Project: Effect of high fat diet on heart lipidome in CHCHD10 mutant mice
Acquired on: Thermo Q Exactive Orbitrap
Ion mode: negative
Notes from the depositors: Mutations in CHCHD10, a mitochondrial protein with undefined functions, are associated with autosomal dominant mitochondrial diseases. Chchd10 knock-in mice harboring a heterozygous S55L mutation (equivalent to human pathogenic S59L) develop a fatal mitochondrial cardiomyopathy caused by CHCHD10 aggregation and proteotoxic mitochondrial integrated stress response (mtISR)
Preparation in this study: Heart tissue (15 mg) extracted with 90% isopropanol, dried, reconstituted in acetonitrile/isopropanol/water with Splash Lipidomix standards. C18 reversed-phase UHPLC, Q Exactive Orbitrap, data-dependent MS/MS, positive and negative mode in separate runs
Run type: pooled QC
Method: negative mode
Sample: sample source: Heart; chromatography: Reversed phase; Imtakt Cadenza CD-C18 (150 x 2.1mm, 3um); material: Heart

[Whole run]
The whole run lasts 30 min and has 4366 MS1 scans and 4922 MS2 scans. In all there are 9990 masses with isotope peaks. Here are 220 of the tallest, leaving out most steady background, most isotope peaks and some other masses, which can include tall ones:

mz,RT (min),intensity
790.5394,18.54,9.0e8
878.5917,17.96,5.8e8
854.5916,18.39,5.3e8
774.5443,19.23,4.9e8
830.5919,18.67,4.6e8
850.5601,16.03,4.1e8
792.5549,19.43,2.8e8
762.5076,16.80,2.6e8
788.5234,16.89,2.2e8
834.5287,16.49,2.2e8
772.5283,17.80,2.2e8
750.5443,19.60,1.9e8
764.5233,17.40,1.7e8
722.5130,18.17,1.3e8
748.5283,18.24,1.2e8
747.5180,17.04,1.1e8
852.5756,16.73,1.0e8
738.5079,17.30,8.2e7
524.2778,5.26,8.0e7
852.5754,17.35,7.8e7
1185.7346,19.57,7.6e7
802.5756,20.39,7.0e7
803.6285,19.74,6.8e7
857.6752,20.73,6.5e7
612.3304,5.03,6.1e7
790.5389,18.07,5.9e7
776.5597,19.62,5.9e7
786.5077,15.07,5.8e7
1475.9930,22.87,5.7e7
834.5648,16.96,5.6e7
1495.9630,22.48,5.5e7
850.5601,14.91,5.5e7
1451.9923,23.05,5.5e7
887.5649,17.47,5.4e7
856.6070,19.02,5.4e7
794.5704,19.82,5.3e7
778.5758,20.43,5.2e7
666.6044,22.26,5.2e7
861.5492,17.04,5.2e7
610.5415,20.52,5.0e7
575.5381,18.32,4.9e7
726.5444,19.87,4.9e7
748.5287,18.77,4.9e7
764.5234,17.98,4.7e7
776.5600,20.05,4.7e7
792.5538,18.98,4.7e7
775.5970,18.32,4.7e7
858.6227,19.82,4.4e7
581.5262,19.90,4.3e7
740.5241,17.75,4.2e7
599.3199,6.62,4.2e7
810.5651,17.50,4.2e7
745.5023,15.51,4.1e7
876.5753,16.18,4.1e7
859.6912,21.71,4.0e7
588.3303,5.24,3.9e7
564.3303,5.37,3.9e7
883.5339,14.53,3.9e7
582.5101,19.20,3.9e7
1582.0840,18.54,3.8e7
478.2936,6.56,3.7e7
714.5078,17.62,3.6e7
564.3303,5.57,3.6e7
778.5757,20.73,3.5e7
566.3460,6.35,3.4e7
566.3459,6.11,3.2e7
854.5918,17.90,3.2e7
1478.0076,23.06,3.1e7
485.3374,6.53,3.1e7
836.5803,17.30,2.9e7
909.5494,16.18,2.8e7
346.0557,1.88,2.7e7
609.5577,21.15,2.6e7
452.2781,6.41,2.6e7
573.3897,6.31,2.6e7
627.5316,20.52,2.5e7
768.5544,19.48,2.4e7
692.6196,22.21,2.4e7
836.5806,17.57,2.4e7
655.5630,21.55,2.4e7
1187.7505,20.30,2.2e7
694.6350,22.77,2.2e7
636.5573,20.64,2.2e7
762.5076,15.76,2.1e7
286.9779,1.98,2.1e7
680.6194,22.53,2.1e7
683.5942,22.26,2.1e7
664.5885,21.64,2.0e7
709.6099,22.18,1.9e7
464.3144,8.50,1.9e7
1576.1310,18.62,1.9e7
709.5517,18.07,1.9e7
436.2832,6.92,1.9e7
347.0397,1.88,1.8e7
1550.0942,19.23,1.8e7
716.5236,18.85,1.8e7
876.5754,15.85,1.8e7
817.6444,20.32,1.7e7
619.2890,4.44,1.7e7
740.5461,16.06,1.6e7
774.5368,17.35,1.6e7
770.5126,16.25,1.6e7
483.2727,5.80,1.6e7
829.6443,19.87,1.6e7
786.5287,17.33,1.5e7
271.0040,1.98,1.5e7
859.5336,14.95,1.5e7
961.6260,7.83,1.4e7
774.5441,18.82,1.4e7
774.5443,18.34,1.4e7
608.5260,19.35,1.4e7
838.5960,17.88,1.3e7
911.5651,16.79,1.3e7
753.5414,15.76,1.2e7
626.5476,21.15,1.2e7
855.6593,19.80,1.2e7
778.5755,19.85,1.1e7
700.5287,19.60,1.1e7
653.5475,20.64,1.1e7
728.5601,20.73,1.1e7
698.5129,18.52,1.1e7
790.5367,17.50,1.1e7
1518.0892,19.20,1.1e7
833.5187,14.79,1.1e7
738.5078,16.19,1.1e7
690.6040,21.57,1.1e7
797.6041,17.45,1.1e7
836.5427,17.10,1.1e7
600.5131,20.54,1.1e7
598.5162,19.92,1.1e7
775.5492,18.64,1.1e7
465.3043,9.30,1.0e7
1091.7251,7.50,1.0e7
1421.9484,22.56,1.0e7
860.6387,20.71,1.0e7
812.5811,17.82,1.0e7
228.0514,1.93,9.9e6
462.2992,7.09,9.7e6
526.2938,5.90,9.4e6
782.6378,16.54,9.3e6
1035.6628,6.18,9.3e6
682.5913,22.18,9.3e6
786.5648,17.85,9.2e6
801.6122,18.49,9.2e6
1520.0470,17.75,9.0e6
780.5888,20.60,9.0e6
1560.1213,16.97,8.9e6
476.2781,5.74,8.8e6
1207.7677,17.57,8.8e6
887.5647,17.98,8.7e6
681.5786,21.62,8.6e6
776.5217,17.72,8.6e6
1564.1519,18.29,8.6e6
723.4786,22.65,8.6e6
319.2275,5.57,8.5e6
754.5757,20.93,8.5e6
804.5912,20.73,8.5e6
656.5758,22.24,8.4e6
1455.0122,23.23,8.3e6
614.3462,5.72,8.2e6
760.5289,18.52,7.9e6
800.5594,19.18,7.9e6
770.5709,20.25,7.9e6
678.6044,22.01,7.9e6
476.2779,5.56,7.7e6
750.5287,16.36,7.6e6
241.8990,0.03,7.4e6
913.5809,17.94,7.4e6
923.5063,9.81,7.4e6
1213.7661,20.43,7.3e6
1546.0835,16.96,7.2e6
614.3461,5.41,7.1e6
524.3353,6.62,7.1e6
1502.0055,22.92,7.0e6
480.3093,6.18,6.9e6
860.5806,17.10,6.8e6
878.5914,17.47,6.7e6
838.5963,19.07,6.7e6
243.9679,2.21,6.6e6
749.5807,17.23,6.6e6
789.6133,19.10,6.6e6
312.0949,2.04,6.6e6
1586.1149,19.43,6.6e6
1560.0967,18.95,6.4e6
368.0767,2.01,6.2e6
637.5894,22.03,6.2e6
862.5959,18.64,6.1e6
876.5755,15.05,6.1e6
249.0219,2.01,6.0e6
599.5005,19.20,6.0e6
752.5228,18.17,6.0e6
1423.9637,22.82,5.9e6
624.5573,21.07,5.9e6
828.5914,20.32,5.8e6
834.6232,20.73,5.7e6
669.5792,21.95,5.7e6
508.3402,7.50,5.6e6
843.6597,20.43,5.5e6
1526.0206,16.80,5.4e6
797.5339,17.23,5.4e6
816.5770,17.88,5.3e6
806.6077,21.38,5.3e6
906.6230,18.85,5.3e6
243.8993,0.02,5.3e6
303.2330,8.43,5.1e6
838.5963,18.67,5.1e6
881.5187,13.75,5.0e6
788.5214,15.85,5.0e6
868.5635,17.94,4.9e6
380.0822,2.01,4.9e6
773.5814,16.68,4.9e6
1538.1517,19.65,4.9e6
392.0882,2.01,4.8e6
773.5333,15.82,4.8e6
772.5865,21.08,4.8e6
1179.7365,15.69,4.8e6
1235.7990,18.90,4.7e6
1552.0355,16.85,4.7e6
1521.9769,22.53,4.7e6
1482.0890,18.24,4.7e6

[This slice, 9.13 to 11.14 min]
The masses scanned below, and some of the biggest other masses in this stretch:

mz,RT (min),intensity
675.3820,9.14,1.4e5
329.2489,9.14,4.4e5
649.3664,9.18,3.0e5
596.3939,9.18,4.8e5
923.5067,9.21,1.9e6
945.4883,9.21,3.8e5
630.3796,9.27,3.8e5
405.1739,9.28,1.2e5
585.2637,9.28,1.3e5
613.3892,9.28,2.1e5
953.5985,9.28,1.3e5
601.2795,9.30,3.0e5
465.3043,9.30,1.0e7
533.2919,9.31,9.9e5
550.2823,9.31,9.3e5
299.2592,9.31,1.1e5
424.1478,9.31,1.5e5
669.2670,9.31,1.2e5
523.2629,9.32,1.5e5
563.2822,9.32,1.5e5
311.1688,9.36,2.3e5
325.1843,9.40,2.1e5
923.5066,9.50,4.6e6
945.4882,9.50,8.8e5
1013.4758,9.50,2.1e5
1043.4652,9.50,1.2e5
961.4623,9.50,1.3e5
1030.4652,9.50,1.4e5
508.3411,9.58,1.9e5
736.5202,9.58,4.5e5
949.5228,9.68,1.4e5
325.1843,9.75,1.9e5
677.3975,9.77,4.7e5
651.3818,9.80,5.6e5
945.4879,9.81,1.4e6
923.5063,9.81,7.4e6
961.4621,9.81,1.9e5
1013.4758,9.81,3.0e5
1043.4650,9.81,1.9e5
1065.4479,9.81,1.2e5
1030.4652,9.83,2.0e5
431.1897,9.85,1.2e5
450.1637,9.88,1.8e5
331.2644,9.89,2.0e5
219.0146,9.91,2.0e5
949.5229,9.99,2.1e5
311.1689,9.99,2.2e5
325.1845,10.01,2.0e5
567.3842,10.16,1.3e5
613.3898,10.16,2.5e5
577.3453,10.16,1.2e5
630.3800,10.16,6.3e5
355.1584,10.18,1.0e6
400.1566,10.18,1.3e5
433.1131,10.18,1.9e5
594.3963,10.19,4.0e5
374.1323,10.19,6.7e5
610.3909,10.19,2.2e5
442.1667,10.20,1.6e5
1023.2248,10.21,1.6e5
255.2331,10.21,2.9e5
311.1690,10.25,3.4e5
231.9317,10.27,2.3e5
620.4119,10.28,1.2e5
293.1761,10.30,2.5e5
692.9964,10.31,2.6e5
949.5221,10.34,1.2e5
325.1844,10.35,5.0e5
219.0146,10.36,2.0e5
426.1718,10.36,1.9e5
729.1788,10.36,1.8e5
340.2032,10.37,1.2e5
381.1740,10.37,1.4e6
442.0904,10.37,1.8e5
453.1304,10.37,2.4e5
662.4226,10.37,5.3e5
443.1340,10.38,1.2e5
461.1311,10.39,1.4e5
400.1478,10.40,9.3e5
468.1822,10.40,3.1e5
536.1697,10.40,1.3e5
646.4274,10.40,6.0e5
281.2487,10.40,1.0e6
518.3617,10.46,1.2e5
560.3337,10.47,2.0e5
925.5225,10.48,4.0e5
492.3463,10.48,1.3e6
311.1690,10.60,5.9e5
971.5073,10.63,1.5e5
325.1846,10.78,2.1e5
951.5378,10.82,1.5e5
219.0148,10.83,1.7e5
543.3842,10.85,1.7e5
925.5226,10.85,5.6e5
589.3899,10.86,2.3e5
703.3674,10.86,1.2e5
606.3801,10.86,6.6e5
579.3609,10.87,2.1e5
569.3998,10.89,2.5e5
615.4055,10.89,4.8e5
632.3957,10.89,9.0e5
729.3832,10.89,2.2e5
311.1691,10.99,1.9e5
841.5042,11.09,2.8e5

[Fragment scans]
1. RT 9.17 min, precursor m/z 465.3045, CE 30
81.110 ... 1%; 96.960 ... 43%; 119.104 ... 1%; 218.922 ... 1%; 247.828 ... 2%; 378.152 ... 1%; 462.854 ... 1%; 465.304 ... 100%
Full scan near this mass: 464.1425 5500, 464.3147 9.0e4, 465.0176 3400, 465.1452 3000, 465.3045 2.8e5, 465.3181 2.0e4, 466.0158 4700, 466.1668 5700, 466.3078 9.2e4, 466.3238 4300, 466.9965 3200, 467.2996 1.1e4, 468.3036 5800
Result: Tentatively cholesterol sulfate, CC(C)CCCC(C)C1CCC2C3CC=C4CC(OS(=O)(=O)O)CCC4(C)C3CCC12C or a related isomer (C27H46O4S, [M-H]-). Likely class: Steroids and steroid derivatives.
Structure candidates for C27H46O4S [M-H]-, most likely first: 0.48 cholesterol sulfate, CC(C)CCCC(C)C1CCC2C3CC=C4CC(OS(=O)(=O)O)CCC4(C)C3CCC12C; 0.06 CC(CCC(C)(C)C)C1CCC2C3CC=C4CC(OS(=O)(=O)O)CCC4(C)C3CCC12C; 0.05 CC(C)CCCC(C)C1CC2C3CC=C4CC(OS(=O)(=O)O)CCC4(C)C3CCC2(C)C1; 0.05 5a-cholest-7-en-3b-ol sulfate, CC(C)CCCC(C)C1CCC2C3=CCC4CC(OS(=O)(=O)O)CCC4(C)C3CCC21C; 0.36 not listed
Peaks: 465.304 C27H45O4S- precursor; 96.960 HO4S-

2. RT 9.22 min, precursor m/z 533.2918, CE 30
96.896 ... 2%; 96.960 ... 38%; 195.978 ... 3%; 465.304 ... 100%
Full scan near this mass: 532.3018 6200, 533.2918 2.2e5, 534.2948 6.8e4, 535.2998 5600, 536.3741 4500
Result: Appears at about the same time as scan 1, and the two masses fit one molecule, C27H46O4S, as [M-H]- there and [M-H+HCOONa]- here. Tentatively cholesterol sulfate, CC(C)CCCC(C)C1CCC2C3CC=C4CC(OS(=O)(=O)O)CCC4(C)C3CCC12C or a related isomer (C27H46O4S, [M-H+HCOONa]-). This ion alone may not settle the call.
Peaks: 465.304 C27H45O4S-; 96.960 HO4S-

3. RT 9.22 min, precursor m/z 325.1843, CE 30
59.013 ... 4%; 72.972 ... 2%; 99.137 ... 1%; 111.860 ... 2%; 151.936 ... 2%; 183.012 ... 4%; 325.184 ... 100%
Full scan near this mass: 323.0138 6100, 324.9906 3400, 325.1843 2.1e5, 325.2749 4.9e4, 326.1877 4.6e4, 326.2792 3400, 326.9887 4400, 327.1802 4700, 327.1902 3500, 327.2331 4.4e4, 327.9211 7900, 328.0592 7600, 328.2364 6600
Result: Tentative composition C18H29O3S-.
Structure candidates for C18H30O3S [M-H]-, most likely first: 0.28 2-dodecylbenzenesulfonic acid, CCCCCCCCCCCCc1ccccc1S(=O)(=O)O; 0.72 not listed
Peaks: 325.184 C18H29O3S- precursor; 183.012 C8H7O3S-; 59.013 C2H3O2-

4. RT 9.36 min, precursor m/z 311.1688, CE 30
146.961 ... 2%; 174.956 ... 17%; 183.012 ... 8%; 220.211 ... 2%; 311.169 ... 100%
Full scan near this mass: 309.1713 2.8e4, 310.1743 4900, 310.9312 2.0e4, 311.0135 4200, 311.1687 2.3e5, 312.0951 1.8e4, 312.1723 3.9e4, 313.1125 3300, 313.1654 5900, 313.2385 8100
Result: The ion is C17H27O3S-. This scan alone may not settle the call.

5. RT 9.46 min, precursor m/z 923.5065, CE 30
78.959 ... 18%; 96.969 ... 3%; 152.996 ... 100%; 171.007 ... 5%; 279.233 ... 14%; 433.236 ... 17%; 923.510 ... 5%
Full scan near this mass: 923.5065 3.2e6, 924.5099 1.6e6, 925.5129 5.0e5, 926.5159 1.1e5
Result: [M-H]- of C45H82O15P2: DLCL 36:4, CCCCCC=CC=CCCCCCCCCC(=O)OCC(O)COP(=O)(O)OCC(O)COP(=O)(O)OCC(O)COC(=O)CCCCCCCCC=CC=CCCCCC, or an isomer much like it.
Structure candidates for C45H82O15P2 [M-H]-, most likely first: 0.42 DLCL 36:4, CCCCCC=CC=CCCCCCCCCC(=O)OCC(O)COP(=O)(O)OCC(O)COP(=O)(O)OCC(O)COC(=O)CCCCCCCCC=CC=CCCCCC; 0.58 not listed
Peaks: 923.510 C45H81O15P2- precursor; 433.236 C21H38O7P-; 279.233 C18H31O2-; 171.007 C3H8O6P-; 152.996 C3H6O5P-; 78.959 O3P-

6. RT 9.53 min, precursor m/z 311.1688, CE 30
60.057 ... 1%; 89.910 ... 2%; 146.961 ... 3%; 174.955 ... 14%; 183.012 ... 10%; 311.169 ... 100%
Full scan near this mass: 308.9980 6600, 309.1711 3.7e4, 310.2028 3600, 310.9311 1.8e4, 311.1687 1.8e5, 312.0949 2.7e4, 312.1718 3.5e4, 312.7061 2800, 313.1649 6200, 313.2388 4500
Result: The ion is C17H27O3S-. This scan alone may not settle the call.

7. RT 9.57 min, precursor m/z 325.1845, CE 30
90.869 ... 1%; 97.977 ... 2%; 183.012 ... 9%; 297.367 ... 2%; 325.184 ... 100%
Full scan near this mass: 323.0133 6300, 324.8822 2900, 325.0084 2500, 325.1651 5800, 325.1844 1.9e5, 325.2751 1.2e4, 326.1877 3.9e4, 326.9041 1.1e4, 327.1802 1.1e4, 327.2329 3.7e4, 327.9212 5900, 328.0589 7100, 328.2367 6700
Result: Tentative composition C18H29O3S-.
Peaks: 325.184 C18H29O3S- precursor; 183.012 C8H7O3S-

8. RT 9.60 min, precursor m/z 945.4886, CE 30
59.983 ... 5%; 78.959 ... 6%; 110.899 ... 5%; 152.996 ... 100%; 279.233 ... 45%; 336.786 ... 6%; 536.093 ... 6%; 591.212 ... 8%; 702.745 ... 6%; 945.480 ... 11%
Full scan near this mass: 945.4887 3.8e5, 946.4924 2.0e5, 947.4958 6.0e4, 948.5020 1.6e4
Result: Comes out with scan 5, and the two masses fit one molecule, C45H82O15P2, as [M-H]- there and [M+Na-2H]- here. Likely DLCL 36:4, CCCCCC=CC=CCCCCCCCCC(=O)OCC(O)COP(=O)(O)OCC(O)COP(=O)(O)OCC(O)COC(=O)CCCCCCCCC=CC=CCCCCC or a close isomer (C45H82O15P2, [M+Na-2H]-). Likely class: Glycerophospholipids. This ion alone may not settle the call.
Peaks: 945.480 C45H80NaO15P2- precursor; 279.233 C18H31O2-; 78.959 O3P-

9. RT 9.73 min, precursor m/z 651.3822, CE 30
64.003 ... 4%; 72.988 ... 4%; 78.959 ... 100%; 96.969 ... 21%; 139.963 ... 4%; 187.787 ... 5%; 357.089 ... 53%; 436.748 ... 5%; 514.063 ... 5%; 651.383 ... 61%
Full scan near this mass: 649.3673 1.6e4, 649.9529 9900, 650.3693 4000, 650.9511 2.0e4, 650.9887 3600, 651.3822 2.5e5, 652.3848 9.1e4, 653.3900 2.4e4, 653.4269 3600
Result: C39H56O6P- fits the precursor's mass; [M-H]- of C39H57O6P. Structure not assigned.
Peaks: 651.383 C39H56O6P- precursor; 357.089 C19H18O5P-; 96.969 H2O4P-; 78.959 O3P-

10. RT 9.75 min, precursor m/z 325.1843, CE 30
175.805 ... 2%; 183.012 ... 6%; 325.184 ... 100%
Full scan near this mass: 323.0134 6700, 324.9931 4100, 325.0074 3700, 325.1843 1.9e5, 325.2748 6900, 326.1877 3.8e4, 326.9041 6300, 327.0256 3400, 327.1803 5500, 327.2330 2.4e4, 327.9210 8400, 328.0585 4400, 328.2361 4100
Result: Likely formula C18H30O3S ([M-H]-, ion C18H29O3S-). Likely class: Benzene and substituted derivatives. This scan alone may not settle the call.
Structure candidates for C18H30O3S [M-H]-, most likely first: 0.22 2-dodecylbenzenesulfonic acid, CCCCCCCCCCCCc1ccccc1S(=O)(=O)O; 0.05 4-dodecan-3-ylbenzenesulfonic acid, CCCCCCCCCC(CC)c1ccc(S(=O)(=O)O)cc1; 0.04 Dodecylbenzenesulfonic acid, CCCCCCCCCCCCc1ccc(S(=O)(=O)O)cc1; 0.69 not listed
Peaks: 325.184 C18H29O3S- precursor; 183.012 C8H7O3S-

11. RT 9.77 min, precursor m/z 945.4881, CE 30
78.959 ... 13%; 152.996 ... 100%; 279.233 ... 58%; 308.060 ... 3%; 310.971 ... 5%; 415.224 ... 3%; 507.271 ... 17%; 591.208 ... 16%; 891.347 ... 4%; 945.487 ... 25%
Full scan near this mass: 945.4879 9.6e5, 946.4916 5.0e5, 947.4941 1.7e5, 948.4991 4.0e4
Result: [M+Na-2H]- of C45H82O15P2: DLCL 36:4, CCCCCC=CC=CCCCCCCCCC(=O)OCC(O)COP(=O)(O)OCC(O)COP(=O)(O)OCC(O)COC(=O)CCCCCCCCC=CC=CCCCCC, or an isomer much like it. Likely class: Glycerophospholipids. This ion alone may not settle the call.
Peaks: 945.487 C45H80NaO15P2- precursor; 310.971 C6H10NaO9P2-; 279.233 C18H31O2-; 78.959 O3P-

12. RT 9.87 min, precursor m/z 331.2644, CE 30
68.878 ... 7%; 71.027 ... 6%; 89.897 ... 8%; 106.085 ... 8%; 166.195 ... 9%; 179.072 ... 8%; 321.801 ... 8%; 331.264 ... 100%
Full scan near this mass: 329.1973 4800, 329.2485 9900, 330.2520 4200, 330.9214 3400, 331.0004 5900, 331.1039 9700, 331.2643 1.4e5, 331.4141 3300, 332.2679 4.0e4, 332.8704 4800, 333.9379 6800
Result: Tentative composition C22H35O2-.

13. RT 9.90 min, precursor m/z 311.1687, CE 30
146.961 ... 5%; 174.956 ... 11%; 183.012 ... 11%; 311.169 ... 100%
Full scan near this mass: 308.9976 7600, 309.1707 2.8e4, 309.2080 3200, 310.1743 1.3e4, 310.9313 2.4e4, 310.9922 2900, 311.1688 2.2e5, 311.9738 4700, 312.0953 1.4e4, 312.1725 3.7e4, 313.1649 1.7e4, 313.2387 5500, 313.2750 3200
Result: Likely formula C17H28O3S ([M-H]-, ion C17H27O3S-).

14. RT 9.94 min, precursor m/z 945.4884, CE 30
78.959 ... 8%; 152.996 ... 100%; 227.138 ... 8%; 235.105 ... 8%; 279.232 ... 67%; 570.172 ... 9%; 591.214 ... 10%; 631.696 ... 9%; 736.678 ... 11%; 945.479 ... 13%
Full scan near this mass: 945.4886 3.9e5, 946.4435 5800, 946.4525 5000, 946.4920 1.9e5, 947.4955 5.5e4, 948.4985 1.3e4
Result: [M+Na-2H]- of C45H82O15P2: DLCL 36:4, CCCCCC=CC=CCCCCCCCCC(=O)OCC(O)COP(=O)(O)OCC(O)COP(=O)(O)OCC(O)COC(=O)CCCCCCCCC=CC=CCCCCC, or an isomer much like it. Likely class: Glycerophospholipids. This ion alone may not settle the call.
Peaks: 945.479 C45H80NaO15P2- precursor; 591.214 C26H41O11P2-; 279.232 C18H31O2-; 78.959 O3P-

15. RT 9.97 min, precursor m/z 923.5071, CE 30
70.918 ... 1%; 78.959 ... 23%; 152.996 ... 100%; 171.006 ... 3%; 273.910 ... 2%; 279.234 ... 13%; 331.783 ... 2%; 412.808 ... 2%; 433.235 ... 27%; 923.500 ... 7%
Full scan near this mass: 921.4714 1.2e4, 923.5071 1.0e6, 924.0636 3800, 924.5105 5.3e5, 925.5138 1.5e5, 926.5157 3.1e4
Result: Elutes with scan 11, and the two masses fit one molecule, C45H82O15P2, as [M+Na-2H]- there and [M-H]- here. The ion is then C45H81O15P2-.
Peaks: 923.500 C45H81O15P2- precursor; 433.235 C21H38O7P-; 279.234 C18H31O2-; 171.006 C3H8O6P-; 152.996 C3H6O5P-; 78.959 O3P-

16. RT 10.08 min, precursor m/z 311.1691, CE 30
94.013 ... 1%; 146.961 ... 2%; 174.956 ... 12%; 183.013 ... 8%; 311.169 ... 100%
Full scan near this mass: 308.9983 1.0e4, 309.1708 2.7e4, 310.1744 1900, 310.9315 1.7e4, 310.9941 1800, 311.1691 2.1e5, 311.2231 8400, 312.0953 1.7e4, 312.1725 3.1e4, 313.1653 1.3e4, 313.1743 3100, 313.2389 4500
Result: The ion is C17H27O3S-. This scan alone may not settle the call.

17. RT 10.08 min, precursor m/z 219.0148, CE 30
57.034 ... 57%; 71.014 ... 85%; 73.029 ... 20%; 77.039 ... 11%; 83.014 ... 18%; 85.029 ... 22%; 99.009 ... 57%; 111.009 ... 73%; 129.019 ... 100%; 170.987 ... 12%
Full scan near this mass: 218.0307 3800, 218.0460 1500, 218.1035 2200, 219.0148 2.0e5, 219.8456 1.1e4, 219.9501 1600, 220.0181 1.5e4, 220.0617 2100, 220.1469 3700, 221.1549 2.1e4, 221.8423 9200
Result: The ion is C7H7O8-.
Peaks: 129.019 C5H5O4-; 111.009 C5H3O3-; 99.009 C4H3O3-; 85.029 C4H5O2-; 83.014 C4H3O2-; 73.029 C3H5O2-; 71.014 C3H3O2-; 57.034 C3H5O-

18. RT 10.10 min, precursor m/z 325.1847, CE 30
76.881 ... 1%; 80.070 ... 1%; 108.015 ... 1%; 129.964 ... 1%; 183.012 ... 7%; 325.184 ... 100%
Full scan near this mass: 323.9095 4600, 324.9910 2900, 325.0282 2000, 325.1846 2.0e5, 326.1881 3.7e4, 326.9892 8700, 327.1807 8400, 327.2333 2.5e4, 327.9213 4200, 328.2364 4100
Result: Likely formula C18H30O3S ([M-H]-, ion C18H29O3S-). Likely class: Benzene and substituted derivatives. This scan alone may not settle the call.
Structure candidates for C18H30O3S [M-H]-, most likely first: 0.26 Dodecylbenzenesulfonic acid, CCCCCCCCCCCCc1ccc(S(=O)(=O)O)cc1; 0.07 4-dodecan-3-ylbenzenesulfonic acid, CCCCCCCCCC(CC)c1ccc(S(=O)(=O)O)cc1; 0.04 2-dodecylbenzenesulfonic acid, CCCCCCCCCCCCc1ccccc1S(=O)(=O)O; 0.63 not listed
Peaks: 325.184 C18H29O3S- precursor; 183.012 C8H7O3S-

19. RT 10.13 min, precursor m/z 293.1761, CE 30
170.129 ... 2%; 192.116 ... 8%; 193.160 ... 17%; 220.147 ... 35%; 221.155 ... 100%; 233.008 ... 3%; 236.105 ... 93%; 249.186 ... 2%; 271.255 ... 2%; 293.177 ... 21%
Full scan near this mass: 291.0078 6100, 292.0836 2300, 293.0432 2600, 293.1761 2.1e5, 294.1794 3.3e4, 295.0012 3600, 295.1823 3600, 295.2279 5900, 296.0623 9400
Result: The ion is C17H25O4-.
Peaks: 293.177 C17H25O4- precursor; 236.105 C13H16O4-•; 221.155 C14H21O2-; 220.147 C14H20O2-•; 193.160 C13H21O-

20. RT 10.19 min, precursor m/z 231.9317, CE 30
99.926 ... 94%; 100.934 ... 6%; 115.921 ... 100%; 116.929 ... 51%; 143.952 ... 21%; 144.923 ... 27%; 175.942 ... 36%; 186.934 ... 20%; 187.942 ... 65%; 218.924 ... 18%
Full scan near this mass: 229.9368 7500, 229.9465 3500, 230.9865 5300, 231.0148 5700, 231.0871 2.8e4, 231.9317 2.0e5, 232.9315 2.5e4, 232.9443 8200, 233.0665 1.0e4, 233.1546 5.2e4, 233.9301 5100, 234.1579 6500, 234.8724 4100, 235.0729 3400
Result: Reads as inorganic or metal-containing ion.

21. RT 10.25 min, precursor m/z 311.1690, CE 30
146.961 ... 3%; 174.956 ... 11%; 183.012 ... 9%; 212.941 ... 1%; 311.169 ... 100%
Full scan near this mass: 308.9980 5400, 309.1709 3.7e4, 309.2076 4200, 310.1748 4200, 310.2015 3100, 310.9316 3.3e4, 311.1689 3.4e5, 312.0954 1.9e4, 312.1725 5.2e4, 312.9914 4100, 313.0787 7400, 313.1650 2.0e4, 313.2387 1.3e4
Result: Likely formula C17H28O3S ([M-H]-, ion C17H27O3S-).

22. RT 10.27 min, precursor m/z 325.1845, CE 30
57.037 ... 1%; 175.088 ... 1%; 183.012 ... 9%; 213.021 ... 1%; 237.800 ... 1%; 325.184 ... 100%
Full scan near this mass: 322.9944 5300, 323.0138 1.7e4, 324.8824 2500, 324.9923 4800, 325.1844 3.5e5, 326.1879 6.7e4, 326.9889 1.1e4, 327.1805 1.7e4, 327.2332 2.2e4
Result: Tentative composition C18H29O3S-.
Peaks: 325.184 C18H29O3S- precursor; 183.012 C8H7O3S-

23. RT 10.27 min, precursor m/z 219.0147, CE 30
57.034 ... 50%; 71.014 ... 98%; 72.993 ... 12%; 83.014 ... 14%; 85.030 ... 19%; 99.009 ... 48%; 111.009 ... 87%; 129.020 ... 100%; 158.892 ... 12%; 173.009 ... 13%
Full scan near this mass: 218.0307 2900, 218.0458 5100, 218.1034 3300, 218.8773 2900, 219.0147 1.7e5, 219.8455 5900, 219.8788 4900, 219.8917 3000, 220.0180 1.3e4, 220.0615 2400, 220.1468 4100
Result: The ion is C7H7O8-.
Peaks: 173.009 C6H5O6-; 129.020 C5H5O4-; 111.009 C5H3O3-; 99.009 C4H3O3-; 85.030 C4H5O2-; 83.014 C4H3O2-; 72.993 C2HO3-; 71.014 C3H3O2-; 57.034 C3H5O-

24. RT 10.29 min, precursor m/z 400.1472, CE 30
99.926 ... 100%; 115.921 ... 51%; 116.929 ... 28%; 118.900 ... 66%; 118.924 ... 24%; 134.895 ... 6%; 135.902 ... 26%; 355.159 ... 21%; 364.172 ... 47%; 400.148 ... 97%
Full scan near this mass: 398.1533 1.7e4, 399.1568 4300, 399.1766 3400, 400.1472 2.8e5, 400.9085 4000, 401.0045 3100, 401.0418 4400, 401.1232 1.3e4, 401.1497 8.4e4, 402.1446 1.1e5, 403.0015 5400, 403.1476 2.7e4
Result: Probably not a sample metabolite as such: chromium adduct ion, CrC18H33O4Cl-.

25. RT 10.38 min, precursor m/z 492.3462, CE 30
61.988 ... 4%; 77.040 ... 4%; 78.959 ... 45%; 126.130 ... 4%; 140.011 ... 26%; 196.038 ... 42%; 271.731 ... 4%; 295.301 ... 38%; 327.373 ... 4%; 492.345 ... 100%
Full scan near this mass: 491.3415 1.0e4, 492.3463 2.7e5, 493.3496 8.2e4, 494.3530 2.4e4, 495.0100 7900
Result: The ion is C25H51NO6P-. Likely class: Glycerophospholipids.
Peaks: 492.345 C25H51NO6P- precursor; 295.301 C20H39O-; 196.038 C5H11NO5P-; 140.011 C2H7NO4P-; 78.959 O3P-; 77.040 C6H5-

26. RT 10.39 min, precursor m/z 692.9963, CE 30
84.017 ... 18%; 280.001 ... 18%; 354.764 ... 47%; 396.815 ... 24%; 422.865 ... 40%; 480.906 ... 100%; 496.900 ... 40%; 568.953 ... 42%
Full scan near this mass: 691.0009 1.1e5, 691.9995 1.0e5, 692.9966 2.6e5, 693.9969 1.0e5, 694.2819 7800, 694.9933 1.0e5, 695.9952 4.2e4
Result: Reads as inorganic or metal-containing ion.

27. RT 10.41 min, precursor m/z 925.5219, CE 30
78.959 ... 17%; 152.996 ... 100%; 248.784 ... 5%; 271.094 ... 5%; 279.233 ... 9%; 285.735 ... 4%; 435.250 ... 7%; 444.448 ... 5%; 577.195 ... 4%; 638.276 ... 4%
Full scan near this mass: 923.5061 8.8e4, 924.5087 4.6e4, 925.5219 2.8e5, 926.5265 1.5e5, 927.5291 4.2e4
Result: Likely formula C45H84O15P2 ([M-H]-, ion C45H83O15P2-). Likely class: Glycerophospholipids.
Peaks: 435.250 C21H40O7P-; 279.233 C18H31O2-; 152.996 C3H6O5P-; 78.959 O3P-

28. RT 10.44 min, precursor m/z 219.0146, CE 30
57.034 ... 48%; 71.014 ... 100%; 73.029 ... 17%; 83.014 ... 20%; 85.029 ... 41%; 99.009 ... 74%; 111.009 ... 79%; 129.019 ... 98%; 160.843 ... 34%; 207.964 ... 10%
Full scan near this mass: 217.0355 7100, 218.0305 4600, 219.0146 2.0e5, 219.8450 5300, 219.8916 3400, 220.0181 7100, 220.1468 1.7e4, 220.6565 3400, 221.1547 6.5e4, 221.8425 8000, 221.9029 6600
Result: The ion is C7H7O8-.
Peaks: 129.019 C5H5O4-; 111.009 C5H3O3-; 99.009 C4H3O3-; 85.029 C4H5O2-; 83.014 C4H3O2-; 73.029 C3H5O2-; 71.014 C3H3O2-; 57.034 C3H5O-

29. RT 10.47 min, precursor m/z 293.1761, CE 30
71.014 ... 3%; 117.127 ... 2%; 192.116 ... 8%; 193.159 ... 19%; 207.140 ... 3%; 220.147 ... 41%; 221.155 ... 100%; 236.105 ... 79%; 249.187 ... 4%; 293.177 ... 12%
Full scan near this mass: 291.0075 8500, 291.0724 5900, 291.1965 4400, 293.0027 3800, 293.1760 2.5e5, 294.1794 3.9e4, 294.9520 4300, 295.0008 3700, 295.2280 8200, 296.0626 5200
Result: Likely CC(C)(C)C1=CC(O)(CCC(=O)O)C=C(C(C)(C)C)C1=O or a close isomer (C17H26O4, [M-H]-). Likely class: Prenol lipids.
Structure candidates for C17H26O4 [M-H]-, most likely first: 0.44 CC(C)(C)C1=CC(O)(CCC(=O)O)C=C(C(C)(C)C)C1=O; 0.56 not listed
Peaks: 293.177 C17H25O4- precursor; 249.187 C16H25O2-; 236.105 C13H16O4-•; 221.155 C14H21O2-; 220.147 C14H20O2-•; 193.159 C13H21O-

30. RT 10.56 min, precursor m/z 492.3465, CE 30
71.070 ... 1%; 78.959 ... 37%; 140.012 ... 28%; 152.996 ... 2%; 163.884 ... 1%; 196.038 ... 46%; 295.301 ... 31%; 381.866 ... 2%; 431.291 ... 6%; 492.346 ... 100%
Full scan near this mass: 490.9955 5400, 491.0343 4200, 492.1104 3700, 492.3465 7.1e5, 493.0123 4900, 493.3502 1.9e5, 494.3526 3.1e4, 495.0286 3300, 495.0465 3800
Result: The ion is C25H51NO6P-. Likely class: Glycerophospholipids.
Peaks: 492.346 C25H51NO6P- precursor; 295.301 C20H39O-; 196.038 C5H11NO5P-; 152.996 C3H6O5P-; 140.012 C2H7NO4P-; 78.959 O3P-

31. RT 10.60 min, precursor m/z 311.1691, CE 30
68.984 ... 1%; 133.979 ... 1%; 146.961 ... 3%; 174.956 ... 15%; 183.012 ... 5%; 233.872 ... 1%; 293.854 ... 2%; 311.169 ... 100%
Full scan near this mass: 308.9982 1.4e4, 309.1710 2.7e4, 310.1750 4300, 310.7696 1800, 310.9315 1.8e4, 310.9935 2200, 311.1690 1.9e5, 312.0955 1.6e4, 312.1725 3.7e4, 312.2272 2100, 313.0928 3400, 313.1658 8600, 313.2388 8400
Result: Likely formula C17H28O3S ([M-H]-, ion C17H27O3S-).

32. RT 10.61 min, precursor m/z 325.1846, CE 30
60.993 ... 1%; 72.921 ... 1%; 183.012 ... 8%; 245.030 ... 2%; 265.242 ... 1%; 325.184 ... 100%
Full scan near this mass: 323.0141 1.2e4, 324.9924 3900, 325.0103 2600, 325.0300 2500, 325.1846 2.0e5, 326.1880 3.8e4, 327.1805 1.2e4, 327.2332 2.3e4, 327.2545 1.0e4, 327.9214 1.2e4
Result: Tentative composition C18H29O3S-.
Structure candidates for C18H30O3S [M-H]-, most likely first: 0.29 Dodecylbenzenesulfonic acid, CCCCCCCCCCCCc1ccc(S(=O)(=O)O)cc1; 0.71 not listed
Peaks: 325.184 C18H29O3S- precursor; 183.012 C8H7O3S-; 60.993 CHO3-

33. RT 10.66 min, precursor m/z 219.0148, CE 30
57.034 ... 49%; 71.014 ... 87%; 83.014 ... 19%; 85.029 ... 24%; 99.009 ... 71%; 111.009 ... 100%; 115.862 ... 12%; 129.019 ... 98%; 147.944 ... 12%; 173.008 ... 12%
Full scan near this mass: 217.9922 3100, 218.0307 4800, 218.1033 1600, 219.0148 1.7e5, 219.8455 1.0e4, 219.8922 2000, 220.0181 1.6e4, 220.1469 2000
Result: The ion is C7H7O8-.
Peaks: 173.008 C6H5O6-; 129.019 C5H5O4-; 111.009 C5H3O3-; 99.009 C4H3O3-; 85.029 C4H5O2-; 83.014 C4H3O2-; 71.014 C3H3O2-; 57.034 C3H5O-

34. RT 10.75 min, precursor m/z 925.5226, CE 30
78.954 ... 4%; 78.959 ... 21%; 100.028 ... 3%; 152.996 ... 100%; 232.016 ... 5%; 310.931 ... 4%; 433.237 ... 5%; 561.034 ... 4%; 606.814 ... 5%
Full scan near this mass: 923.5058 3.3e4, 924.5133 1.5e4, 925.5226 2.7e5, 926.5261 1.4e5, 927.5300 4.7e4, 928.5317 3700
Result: Likely formula C45H84O15P2 ([M-H]-, ion C45H83O15P2-). Likely class: Glycerophospholipids.
Peaks: 152.996 C3H6O5P-; 78.959 O3P-

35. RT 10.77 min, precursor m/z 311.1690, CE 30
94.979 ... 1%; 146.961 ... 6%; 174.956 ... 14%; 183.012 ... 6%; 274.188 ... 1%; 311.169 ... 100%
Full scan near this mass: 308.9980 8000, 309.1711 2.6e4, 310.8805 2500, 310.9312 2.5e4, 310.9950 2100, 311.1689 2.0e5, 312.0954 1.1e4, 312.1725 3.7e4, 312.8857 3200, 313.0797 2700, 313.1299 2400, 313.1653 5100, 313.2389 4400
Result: The ion is C17H27O3S-. This scan alone may not settle the call.

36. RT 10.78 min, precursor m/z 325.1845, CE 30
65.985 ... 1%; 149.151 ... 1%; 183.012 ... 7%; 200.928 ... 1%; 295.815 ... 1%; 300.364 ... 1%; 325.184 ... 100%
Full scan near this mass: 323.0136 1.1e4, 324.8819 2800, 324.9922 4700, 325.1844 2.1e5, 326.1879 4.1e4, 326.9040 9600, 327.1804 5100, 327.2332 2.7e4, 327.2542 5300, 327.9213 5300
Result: Tentative composition C18H29O3S-. This scan alone may not settle the call.

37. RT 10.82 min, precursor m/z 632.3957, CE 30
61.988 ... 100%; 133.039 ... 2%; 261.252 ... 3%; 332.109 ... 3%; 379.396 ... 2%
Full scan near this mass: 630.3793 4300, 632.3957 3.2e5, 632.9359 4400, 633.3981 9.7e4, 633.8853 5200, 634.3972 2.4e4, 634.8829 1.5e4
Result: Candidate ion formulas, none certain: C39H54NO6- 0.75. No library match.

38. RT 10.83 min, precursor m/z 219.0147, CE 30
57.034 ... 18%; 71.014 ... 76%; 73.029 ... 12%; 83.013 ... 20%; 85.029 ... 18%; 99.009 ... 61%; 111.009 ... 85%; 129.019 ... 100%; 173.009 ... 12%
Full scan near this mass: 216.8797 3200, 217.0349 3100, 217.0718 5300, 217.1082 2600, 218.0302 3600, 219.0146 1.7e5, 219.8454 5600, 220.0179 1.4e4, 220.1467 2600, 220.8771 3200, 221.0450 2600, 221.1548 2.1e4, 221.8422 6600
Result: The ion is C7H7O8-.
Peaks: 173.009 C6H5O6-; 129.019 C5H5O4-; 111.009 C5H3O3-; 99.009 C4H3O3-; 85.029 C4H5O2-; 83.013 C4H3O2-; 73.029 C3H5O2-; 71.014 C3H3O2-; 57.034 C3H5O-

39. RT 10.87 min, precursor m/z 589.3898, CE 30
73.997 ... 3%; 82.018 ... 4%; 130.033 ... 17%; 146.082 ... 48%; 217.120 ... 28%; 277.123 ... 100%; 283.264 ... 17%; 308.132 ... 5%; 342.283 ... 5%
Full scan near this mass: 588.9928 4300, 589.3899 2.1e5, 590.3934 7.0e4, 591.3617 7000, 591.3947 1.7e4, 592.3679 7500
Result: The ion is C30H57N2O7S-. Likely class: Fatty Acyls.
Peaks: 342.283 C20H40NOS-; 308.132 C16H22NO3S-; 283.264 C18H35O2-; 217.120 C9H17N2O4-; 146.082 C6H12NO3-; 130.033 C5H8NOS-

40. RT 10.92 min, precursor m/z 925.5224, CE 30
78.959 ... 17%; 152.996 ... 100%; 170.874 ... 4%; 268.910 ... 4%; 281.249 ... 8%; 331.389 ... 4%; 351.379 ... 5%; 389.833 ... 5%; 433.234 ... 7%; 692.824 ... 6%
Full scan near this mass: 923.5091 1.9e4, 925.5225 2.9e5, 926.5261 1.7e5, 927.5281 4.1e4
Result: Likely formula C45H84O15P2 ([M-H]-, ion C45H83O15P2-). Likely class: Glycerophospholipids.
Peaks: 281.249 C18H33O2-; 152.996 C3H6O5P-; 78.959 O3P-

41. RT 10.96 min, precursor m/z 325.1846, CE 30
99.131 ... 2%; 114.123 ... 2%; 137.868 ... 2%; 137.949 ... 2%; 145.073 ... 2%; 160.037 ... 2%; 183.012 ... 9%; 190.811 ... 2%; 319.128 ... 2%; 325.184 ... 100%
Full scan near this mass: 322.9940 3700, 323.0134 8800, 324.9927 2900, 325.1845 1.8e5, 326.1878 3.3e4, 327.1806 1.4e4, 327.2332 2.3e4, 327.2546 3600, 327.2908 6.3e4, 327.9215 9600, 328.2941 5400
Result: Tentative composition C18H29O3S-. This scan alone may not settle the call.

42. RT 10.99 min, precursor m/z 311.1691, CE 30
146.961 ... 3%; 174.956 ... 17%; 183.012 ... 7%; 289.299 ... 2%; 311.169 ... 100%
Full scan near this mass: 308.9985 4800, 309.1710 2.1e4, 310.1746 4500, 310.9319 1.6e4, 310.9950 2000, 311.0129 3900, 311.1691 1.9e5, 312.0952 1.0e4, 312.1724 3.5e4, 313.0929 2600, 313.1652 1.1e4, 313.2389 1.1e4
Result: The ion is C17H27O3S-. This scan alone may not settle the call.

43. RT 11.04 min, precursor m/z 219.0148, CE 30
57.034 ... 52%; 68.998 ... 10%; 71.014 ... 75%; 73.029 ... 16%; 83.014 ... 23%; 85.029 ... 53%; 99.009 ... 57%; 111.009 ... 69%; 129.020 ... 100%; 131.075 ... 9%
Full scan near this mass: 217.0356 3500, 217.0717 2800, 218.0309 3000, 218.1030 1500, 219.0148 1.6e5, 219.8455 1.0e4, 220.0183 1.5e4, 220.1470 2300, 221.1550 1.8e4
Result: The ion is C7H7O8-.
Peaks: 129.020 C5H5O4-; 111.009 C5H3O3-; 99.009 C4H3O3-; 85.029 C4H5O2-; 83.014 C4H3O2-; 73.029 C3H5O2-; 71.014 C3H3O2-; 68.998 C3HO2-; 57.034 C3H5O-

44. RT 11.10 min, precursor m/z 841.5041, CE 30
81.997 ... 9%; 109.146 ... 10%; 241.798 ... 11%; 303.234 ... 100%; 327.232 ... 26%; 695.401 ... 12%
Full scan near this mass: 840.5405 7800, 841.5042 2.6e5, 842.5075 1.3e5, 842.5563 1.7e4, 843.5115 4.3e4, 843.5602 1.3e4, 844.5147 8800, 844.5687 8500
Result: Tentative composition C48H74O10P-.
Peaks: 327.232 C22H31O2-; 303.234 C20H31O2-

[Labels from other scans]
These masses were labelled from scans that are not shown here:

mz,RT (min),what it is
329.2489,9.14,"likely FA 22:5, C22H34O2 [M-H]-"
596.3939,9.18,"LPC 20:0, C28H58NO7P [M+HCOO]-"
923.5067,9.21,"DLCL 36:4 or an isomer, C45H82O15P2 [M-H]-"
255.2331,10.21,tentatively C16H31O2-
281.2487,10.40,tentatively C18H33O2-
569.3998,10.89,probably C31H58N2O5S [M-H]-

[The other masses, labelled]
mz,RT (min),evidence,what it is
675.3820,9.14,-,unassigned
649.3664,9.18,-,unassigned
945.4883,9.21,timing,probably [M+Na-2H]- of the molecule that gives 923.5067 (DLCL 36:4 or an isomer)
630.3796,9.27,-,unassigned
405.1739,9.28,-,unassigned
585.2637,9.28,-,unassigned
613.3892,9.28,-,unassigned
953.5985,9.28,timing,probably [2M+Na-2H]- of the molecule that gives 465.3043 (tentatively cholesterol sulfate or an isomer)
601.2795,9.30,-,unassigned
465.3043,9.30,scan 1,"tentatively cholesterol sulfate or an isomer, C27H46O4S [M-H]-"
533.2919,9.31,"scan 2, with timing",probably [M-H+HCOONa]- of the molecule that gives 465.3043 (tentatively cholesterol sulfate or an isomer)
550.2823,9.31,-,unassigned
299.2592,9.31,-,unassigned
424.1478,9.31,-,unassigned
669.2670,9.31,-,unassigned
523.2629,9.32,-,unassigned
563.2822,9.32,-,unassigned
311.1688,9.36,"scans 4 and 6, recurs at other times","probably C17H27O3S- (perhaps background, or a peak's tail)"
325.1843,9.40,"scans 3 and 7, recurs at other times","tentatively C18H29O3S- (perhaps background, or a peak's tail)"
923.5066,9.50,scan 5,"DLCL 36:4 or an isomer, C45H82O15P2 [M-H]-"
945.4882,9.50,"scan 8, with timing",probably [M+Na-2H]- of the molecule that gives 923.5066 (DLCL 36:4 or an isomer)
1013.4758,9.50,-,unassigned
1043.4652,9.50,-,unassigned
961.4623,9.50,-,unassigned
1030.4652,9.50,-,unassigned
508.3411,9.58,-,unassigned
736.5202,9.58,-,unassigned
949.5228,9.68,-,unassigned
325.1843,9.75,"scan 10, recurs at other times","probably C18H30O3S [M-H]- (perhaps background, or a peak's tail)"
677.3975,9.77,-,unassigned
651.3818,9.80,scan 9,probably C39H57O6P [M-H]-
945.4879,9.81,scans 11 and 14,"likely DLCL 36:4 or an isomer, C45H82O15P2 [M+Na-2H]-"
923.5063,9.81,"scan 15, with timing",probably [M-H]- of the molecule that gives 945.4879 (likely DLCL 36:4 or an isomer)
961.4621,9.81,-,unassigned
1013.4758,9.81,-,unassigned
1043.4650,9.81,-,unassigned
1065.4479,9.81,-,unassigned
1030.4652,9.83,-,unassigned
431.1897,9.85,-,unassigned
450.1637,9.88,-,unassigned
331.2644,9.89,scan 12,tentatively C22H35O2-
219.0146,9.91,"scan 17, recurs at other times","C7H7O8- (perhaps background, or a peak's tail)"
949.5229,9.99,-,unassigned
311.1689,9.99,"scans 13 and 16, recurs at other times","probably C17H28O3S [M-H]- (perhaps background, or a peak's tail)"
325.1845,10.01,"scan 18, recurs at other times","probably C18H30O3S [M-H]- (perhaps background, or a peak's tail)"
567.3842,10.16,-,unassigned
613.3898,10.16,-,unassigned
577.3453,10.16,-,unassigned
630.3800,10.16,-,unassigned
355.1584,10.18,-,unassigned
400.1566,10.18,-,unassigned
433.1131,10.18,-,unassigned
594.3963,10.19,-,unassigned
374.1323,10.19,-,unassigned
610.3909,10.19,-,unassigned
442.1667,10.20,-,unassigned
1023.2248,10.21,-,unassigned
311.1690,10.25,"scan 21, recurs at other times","probably C17H28O3S [M-H]- (perhaps background, or a peak's tail)"
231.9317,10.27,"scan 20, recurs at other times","probably an inorganic or metal-containing ion (perhaps background, or a peak's tail)"
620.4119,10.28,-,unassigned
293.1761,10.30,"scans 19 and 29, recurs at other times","likely CC(C)(C)C1=CC(O)(CCC(=O)O)C=C(C(C)(C)C)C1=O or an isomer, C17H26O4 [M-H]-, usually a lab contaminant (perhaps background, or a peak's tail)"
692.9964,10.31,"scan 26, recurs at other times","probably an inorganic or metal-containing ion (perhaps background, or a peak's tail)"
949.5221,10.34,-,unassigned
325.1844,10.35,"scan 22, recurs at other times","tentatively C18H29O3S- (perhaps background, or a peak's tail)"
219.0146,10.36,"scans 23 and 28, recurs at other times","C7H7O8- (perhaps background, or a peak's tail)"
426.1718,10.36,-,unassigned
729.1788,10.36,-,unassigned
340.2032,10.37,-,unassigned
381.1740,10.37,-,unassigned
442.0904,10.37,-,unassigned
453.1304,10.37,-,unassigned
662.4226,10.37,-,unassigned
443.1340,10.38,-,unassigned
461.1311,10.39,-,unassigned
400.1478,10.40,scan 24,probably a chromium adduct ion
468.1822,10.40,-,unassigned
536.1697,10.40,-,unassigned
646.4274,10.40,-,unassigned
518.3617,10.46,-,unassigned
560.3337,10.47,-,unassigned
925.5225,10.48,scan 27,probably C45H84O15P2 [M-H]-
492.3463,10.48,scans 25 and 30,C25H51NO6P-
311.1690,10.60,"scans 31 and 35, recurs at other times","probably C17H28O3S [M-H]- (perhaps background, or a peak's tail)"
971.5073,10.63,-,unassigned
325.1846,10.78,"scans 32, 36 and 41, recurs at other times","tentatively C18H29O3S- (perhaps background, or a peak's tail)"
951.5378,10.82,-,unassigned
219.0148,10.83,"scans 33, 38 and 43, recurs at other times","C7H7O8- (perhaps background, or a peak's tail)"
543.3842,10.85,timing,probably [M-H]- of the molecule that gives 589.3899 (C29H56N2O5S)
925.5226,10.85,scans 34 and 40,probably C45H84O15P2 [M-H]-
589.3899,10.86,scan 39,"C30H57N2O7S-, which with 543.3842, 579.3609 and 606.3801 fits [M+HCOO]- of C29H56N2O5S"
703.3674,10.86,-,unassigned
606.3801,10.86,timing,probably [M+NO3]- of the molecule that gives 589.3899 (C29H56N2O5S)
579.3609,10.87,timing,probably [M+Cl]- of the molecule that gives 589.3899 (C29H56N2O5S)
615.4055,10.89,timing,probably [M+HCOO]- of the molecule that gives 569.3998 (C31H58N2O5S)
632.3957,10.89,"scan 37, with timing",probably [M+NO3]- of the molecule that gives 569.3998 (C31H58N2O5S)
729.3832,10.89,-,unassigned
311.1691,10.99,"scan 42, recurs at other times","probably C17H27O3S- (perhaps background, or a peak's tail)"
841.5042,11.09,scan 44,tentatively C48H74O10P-

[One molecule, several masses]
- At 9.21 min, 2 masses probably come from one molecule, DLCL 36:4 or an isomer (C45H82O15P2): 923.5067 [M-H]- and 945.4883 [M+Na-2H]-.
- At 9.30 min, 3 masses probably come from one molecule, tentatively cholesterol sulfate or an isomer (C27H46O4S): 465.3043 [M-H]-, 533.2919 [M-H+HCOONa]- and 953.5985 [2M+Na-2H]-.
- At 9.50 min, 2 masses probably come from one molecule, DLCL 36:4 or an isomer (C45H82O15P2): 923.5066 [M-H]- and 945.4882 [M+Na-2H]-.
- At 9.81 min, 2 masses probably come from one molecule, likely DLCL 36:4 or an isomer (C45H82O15P2): 945.4879 [M+Na-2H]- and 923.5063 [M-H]-.
- At 10.86 min, 4 masses probably come from one molecule, C29H56N2O5S: 589.3899 [M+HCOO]-, 543.3842 [M-H]-, 579.3609 [M+Cl]- and 606.3801 [M+NO3]-.
- At 10.89 min, 3 masses probably come from one molecule, C31H58N2O5S: 569.3998 [M-H]-, 615.4055 [M+HCOO]- and 632.3957 [M+NO3]-.